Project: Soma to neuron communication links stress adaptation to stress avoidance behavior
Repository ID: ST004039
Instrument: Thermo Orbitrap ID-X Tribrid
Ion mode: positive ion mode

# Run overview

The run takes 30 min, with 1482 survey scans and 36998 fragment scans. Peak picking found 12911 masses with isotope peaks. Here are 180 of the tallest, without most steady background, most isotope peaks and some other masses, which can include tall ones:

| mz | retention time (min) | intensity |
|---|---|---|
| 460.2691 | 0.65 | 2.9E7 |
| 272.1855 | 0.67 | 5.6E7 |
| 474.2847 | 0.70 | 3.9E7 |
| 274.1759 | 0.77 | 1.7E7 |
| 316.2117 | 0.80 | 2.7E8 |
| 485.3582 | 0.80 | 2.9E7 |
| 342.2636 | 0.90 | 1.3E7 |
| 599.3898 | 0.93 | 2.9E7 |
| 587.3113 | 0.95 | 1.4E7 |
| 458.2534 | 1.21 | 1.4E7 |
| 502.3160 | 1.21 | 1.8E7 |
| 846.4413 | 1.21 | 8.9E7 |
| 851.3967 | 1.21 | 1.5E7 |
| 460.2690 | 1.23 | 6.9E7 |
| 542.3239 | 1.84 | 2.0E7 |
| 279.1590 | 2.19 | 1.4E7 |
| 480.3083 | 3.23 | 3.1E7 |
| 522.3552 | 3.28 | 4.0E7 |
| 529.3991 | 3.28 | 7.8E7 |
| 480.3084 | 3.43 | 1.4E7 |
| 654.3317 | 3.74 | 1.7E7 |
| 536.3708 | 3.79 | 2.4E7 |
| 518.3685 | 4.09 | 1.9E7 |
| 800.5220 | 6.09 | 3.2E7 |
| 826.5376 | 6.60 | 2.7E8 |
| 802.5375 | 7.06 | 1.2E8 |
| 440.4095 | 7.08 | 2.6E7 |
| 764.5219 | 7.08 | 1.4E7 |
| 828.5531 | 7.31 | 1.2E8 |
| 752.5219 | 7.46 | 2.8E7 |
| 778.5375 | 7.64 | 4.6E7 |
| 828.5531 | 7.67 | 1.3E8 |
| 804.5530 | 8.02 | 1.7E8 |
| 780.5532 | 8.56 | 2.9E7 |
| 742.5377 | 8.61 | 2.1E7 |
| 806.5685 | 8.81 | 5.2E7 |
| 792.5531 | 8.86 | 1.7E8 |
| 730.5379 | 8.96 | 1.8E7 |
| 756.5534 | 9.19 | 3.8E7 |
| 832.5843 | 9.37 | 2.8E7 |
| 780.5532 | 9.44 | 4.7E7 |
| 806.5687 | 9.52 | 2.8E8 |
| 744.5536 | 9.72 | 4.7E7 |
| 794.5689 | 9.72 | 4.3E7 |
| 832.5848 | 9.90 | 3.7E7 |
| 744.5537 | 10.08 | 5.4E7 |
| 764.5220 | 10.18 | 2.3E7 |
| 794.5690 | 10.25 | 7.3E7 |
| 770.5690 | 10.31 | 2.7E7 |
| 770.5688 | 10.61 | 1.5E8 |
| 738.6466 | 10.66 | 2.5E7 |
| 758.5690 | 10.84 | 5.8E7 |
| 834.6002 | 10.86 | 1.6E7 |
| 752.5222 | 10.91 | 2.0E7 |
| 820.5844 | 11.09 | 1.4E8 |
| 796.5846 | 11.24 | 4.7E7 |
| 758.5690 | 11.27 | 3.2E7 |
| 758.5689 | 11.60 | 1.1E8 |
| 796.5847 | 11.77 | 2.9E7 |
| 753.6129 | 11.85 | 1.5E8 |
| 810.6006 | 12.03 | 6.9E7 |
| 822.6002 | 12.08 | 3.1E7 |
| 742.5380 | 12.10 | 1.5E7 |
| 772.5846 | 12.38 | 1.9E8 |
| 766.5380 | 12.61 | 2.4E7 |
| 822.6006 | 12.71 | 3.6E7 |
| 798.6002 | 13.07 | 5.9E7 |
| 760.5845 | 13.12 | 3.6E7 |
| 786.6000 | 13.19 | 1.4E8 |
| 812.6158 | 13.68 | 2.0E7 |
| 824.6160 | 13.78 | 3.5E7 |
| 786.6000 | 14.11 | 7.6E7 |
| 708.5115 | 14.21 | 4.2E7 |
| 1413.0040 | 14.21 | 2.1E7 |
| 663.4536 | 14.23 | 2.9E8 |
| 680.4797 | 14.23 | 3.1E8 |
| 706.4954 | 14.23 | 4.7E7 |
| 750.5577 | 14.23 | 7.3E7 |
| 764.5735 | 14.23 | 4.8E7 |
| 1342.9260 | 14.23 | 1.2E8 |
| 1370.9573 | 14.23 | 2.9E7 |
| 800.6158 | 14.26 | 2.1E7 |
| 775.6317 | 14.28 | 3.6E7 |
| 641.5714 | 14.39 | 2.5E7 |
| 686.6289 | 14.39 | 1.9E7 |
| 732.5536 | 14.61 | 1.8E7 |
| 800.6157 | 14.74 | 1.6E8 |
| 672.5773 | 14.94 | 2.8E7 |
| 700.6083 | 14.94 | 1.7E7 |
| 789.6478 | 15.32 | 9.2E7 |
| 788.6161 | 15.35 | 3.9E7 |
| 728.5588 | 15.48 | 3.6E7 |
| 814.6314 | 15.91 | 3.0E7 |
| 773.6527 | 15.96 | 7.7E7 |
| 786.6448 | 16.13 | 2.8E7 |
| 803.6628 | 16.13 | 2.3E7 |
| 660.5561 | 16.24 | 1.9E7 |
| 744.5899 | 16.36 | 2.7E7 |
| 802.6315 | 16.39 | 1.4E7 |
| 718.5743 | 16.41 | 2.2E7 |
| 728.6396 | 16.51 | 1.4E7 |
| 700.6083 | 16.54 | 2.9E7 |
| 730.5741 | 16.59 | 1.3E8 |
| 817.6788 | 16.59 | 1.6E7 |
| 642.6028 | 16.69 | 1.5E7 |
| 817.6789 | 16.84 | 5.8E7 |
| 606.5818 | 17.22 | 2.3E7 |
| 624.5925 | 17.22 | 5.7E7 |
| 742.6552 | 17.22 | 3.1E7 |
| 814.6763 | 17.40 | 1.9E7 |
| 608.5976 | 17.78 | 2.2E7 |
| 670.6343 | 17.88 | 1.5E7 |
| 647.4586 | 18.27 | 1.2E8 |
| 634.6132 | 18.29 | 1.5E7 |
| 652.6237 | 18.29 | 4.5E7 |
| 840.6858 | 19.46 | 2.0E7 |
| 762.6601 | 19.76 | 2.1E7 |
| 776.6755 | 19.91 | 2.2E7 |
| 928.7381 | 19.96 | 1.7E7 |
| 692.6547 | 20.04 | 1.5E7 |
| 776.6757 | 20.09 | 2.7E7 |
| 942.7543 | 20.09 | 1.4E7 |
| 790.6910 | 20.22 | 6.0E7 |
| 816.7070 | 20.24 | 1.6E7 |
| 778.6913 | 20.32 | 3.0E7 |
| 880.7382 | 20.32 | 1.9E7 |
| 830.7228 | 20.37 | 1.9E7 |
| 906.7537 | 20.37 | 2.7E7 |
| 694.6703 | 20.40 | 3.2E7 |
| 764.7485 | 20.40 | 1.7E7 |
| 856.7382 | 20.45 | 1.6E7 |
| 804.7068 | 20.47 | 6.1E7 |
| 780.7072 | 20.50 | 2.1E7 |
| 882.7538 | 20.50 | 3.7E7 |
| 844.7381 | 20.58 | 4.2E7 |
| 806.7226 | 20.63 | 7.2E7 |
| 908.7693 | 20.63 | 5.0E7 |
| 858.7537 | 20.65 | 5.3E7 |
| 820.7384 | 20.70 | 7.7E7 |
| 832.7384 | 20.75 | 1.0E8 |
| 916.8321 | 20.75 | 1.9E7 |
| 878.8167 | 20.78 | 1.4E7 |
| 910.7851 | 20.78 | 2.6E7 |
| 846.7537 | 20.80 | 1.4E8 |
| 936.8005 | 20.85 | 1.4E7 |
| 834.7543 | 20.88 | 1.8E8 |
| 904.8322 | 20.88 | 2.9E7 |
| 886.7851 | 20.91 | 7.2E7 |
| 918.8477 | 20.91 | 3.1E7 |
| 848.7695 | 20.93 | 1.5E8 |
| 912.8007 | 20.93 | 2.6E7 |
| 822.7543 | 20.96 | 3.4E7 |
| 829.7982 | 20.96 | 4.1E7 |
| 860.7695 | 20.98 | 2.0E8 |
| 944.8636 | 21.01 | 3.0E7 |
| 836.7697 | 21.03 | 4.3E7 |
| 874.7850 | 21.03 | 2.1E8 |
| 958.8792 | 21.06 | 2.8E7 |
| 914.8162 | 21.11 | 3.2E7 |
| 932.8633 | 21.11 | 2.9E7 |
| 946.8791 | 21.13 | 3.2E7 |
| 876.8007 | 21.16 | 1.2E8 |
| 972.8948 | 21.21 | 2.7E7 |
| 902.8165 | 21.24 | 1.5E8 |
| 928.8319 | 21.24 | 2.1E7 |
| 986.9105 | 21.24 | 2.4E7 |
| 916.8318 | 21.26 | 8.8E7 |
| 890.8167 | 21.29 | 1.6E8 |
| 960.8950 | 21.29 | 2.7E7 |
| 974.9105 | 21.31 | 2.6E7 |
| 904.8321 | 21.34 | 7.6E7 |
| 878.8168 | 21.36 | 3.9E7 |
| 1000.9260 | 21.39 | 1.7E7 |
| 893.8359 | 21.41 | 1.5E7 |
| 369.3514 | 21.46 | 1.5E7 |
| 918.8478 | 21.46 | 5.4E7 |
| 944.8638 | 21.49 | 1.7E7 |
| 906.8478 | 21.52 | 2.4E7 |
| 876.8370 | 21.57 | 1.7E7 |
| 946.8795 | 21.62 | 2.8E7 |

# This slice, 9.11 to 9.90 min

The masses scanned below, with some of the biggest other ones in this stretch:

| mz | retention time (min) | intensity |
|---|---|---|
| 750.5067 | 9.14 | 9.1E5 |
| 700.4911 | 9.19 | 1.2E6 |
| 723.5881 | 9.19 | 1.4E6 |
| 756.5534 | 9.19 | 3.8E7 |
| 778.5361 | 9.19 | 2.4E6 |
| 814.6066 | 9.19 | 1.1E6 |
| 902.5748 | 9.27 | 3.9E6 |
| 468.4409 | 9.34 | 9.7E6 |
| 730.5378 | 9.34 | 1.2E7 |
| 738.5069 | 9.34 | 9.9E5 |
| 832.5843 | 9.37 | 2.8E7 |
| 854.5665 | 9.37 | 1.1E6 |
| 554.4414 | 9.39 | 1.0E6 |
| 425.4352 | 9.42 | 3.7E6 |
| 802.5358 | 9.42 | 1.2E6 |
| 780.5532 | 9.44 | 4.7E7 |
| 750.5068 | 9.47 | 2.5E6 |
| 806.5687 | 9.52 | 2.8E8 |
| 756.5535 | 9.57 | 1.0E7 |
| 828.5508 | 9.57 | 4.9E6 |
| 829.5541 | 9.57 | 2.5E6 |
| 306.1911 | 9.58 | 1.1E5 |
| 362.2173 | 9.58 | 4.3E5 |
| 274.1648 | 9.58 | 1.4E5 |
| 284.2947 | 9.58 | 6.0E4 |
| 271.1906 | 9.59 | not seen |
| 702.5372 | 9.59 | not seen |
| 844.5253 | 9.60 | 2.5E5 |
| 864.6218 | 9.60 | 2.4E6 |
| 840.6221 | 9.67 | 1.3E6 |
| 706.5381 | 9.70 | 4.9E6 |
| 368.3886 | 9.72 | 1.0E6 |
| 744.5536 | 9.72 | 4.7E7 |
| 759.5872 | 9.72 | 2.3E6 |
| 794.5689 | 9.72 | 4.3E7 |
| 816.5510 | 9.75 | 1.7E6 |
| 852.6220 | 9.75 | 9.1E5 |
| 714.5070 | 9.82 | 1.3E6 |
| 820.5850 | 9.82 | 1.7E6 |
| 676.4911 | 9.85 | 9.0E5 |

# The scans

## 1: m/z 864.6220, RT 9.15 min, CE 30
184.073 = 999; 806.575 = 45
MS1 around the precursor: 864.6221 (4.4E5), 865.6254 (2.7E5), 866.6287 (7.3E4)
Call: Tentative composition C48H87N3O8P+. Another ion of the same compound would help confirm this. Estimated probability 0.56.
Peak formulas, by exact mass:
184.073 C5H15NO4P+

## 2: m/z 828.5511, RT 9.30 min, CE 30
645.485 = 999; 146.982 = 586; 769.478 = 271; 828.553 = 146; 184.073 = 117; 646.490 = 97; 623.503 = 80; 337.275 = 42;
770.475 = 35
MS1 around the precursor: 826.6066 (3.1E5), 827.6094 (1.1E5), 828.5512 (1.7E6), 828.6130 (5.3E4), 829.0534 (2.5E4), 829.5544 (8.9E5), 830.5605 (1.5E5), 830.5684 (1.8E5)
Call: Likely formula C46H80NO8P ([M+Na]+, ion C46H80NNaO8P+). Estimated probability 0.98. Class: Glycerophospholipids.
Peak formulas, by exact mass:
146.982 C2H5NaO4P+
623.503 C41H67O4+
769.478 C43H71NaO8P+
828.553 precursor

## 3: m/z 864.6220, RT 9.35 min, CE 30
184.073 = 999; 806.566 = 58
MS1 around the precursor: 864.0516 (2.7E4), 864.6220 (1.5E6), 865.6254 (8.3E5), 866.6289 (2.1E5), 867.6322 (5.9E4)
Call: Tentative composition C48H87N3O8P+. Another ion of the same compound would help confirm this. Estimated probability 0.51.
Peak formulas, by exact mass:
184.073 C5H15NO4P+
806.566 C46H81NO8P+

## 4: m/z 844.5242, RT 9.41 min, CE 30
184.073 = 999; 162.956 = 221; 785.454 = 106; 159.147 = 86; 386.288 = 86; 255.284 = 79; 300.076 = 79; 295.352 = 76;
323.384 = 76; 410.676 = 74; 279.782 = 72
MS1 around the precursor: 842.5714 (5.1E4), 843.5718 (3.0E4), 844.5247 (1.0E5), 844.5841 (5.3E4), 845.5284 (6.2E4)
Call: Tentatively the lipid PC 38:6 (C46H80NO8P, [M+K]+). Another ion of the same compound would help confirm this. Estimated probability 0.52.
Peak formulas, by exact mass:
162.956 C2H5KO4P+
300.076 C11H20KNO4P+
386.288 C21H40NO5+

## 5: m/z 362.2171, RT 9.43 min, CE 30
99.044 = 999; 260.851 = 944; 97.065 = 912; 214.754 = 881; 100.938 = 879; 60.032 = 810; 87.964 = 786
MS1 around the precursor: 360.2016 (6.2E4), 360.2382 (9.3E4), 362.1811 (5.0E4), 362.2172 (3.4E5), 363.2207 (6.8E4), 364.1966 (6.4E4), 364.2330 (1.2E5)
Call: Tentative composition C17H32NO7+. A better scan would help confirm this. Some main peaks are unassigned, so the spectrum may be mixed.

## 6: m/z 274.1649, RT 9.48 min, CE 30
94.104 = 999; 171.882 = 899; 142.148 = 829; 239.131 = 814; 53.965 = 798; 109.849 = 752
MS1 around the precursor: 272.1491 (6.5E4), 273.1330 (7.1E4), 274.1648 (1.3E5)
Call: Tentative composition C13H24NO5+. A better scan would help confirm this. Some main peaks are unassigned, so the spectrum may be mixed.

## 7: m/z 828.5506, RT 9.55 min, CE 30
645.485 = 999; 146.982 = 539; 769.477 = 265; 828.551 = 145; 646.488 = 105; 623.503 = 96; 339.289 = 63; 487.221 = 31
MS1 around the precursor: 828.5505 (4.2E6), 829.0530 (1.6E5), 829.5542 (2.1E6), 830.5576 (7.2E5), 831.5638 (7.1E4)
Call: Composition C46H80NNaO8P+; not identified further. Estimated probability 0.99. Class: Glycerophospholipids.
Peak formulas, by exact mass:
146.982 C2H5NaO4P+
339.289 C21H39O3+
623.503 C41H67O4+
769.477 C43H71NaO8P+
828.551 precursor

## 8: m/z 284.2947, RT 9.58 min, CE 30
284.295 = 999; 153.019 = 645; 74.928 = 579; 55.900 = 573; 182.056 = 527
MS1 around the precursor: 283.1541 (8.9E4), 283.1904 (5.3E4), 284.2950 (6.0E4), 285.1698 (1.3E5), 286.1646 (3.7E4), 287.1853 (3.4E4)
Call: Tentative composition C18H38NO+. Some main peaks are unassigned, so the spectrum may be mixed.

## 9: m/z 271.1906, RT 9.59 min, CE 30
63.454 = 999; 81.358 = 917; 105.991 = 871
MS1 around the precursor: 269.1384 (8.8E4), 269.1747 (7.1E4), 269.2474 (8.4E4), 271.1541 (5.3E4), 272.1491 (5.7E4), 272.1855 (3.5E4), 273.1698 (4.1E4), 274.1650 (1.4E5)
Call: Tentative composition C15H27O4+. A better scan would help confirm this. Some main peaks are unassigned, so the spectrum may be mixed.

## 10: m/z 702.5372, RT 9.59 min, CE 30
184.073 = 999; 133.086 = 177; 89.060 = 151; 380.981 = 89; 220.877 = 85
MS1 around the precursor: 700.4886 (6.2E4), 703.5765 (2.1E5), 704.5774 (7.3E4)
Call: Low-mass fragments fit 133.086 C6H13O3+, 89.060 C4H9O2+. Formula: undetermined. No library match.

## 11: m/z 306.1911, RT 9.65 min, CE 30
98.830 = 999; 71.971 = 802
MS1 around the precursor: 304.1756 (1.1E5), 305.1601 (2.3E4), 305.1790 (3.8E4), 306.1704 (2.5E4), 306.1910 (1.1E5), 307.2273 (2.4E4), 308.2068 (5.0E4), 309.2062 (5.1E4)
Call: Tentative composition C14H28NO6+. A better scan would help confirm this. Some main peaks are unassigned, so the spectrum may be mixed.

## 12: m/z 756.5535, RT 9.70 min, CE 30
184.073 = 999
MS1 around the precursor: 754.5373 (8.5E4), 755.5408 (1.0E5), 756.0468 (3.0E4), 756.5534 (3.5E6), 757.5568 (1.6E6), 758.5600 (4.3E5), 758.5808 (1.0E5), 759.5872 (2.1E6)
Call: Likely formula C42H78NO8P ([M+H]+, ion C42H79NO8P+). Estimated probability 0.93. Class: Glycerophospholipids.
Peak formulas, by exact mass:
184.073 C5H15NO4P+

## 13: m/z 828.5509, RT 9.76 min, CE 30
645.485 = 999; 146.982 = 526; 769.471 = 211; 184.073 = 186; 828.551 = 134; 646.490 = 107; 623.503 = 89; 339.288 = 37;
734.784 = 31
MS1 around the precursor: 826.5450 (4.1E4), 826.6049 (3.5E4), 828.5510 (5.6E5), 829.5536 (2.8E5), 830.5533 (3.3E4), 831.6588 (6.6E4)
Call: Likely formula C46H80NO8P ([M+Na]+, ion C46H80NNaO8P+). Estimated probability 0.97. Class: Glycerophospholipids.
Peak formulas, by exact mass:
146.982 C2H5NaO4P+
623.503 C41H67O4+
828.551 precursor

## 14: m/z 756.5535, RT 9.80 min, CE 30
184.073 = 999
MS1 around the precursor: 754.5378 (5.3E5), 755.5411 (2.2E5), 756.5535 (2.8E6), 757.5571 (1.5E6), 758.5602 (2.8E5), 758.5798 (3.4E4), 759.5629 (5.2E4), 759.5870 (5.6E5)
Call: Likely formula C42H78NO8P ([M+H]+, ion C42H79NO8P+). Estimated probability 0.98. Class: Glycerophospholipids.
Peak formulas, by exact mass:
184.073 C5H15NO4P+

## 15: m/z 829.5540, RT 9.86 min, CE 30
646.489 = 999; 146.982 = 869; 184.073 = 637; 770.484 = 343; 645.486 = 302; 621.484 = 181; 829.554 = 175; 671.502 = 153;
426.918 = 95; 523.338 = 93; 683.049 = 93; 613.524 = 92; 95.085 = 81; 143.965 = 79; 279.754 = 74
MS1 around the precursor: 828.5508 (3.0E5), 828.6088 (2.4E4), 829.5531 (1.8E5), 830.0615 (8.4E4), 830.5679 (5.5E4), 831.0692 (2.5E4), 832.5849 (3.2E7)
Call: Tentatively the lipid PC 38:6 (C46H80NO8P, [M+Na]+). What was isolated is the M+1 isotope of that ion. Estimated probability 0.63.

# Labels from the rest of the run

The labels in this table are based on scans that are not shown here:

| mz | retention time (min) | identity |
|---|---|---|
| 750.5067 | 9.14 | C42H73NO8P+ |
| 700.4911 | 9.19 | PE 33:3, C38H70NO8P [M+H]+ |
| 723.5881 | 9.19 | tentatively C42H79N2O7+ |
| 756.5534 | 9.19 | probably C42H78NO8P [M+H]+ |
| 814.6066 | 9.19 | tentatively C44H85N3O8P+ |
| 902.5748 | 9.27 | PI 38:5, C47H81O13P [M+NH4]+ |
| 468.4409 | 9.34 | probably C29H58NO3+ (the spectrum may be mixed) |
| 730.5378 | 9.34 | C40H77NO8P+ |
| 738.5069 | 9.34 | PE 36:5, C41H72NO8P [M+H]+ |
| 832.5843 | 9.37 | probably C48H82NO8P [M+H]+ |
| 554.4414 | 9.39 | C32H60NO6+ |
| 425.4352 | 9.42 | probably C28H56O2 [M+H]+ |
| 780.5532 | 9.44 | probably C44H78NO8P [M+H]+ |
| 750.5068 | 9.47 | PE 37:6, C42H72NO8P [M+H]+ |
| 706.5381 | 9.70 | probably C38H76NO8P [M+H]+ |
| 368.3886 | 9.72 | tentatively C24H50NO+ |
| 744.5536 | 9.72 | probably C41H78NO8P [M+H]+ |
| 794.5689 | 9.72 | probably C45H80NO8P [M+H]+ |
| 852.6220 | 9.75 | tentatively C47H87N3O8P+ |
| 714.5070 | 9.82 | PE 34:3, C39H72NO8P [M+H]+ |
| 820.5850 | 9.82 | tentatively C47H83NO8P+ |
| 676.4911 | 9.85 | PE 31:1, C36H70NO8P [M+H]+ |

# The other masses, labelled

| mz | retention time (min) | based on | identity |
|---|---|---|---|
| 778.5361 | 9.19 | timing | probably [M+Na]+ of the molecule that gives 756.5534 (C42H78NO8P) |
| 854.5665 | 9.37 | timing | probably [M+Na]+ of the molecule that gives 832.5843 (C48H82NO8P) |
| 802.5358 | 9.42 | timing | probably [M+Na]+ of the molecule that gives 780.5532 (C44H78NO8P) |
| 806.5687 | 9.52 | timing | probably [M+H]+ of the molecule that gives 844.5253 (tentatively PC 38:6) |
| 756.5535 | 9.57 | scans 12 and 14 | probably C42H78NO8P [M+H]+ |
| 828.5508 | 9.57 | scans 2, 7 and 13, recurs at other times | probably C46H80NO8P [M+Na]+ (perhaps background, or a peak's tail) |
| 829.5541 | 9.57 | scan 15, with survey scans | probably an isotope peak of 828.5508 |
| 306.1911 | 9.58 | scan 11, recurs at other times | tentatively C14H28NO6+ (the spectrum may be mixed) (perhaps background, or a peak's tail) |
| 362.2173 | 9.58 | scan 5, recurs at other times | tentatively C17H32NO7+ (the spectrum may be mixed) (perhaps background, or a peak's tail) |
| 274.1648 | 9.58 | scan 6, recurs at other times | tentatively C13H24NO5+ (the spectrum may be mixed) (perhaps background, or a peak's tail) |
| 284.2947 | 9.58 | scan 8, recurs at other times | tentatively C18H38NO+ (the spectrum may be mixed) (perhaps background, or a peak's tail) |
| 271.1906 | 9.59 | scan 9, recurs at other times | tentatively C15H27O4+ (the spectrum may be mixed) (not in the survey scan, so doubtful) (perhaps background, or a peak's tail) |
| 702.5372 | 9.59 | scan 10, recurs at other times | unknown (perhaps background, or a peak's tail) |
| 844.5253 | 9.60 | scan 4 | tentatively PC 38:6, C46H80NO8P [M+K]+ |
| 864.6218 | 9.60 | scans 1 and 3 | tentatively C48H87N3O8P+ |
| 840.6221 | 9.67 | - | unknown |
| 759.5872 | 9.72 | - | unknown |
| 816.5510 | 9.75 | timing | probably [M+Na]+ of the molecule that gives 794.5689 (C45H80NO8P) |

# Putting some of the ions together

- At 9.19 min, 2 masses probably come from one molecule, C42H78NO8P: 756.5534 [M+H]+ and 778.5361 [M+Na]+.
- At 9.37 min, 2 masses probably come from one molecule, C48H82NO8P: 832.5843 [M+H]+ and 854.5665 [M+Na]+.
- At 9.44 min, 2 masses probably come from one molecule, C44H78NO8P: 780.5532 [M+H]+ and 802.5358 [M+Na]+.
- At 9.60 min, 2 masses probably come from one molecule, tentatively PC 38:6 (C46H80NO8P): 844.5253 [M+K]+ and 806.5687 [M+H]+.
- At 9.72 min, 2 masses probably come from one molecule, C45H80NO8P: 794.5689 [M+H]+ and 816.5510 [M+Na]+.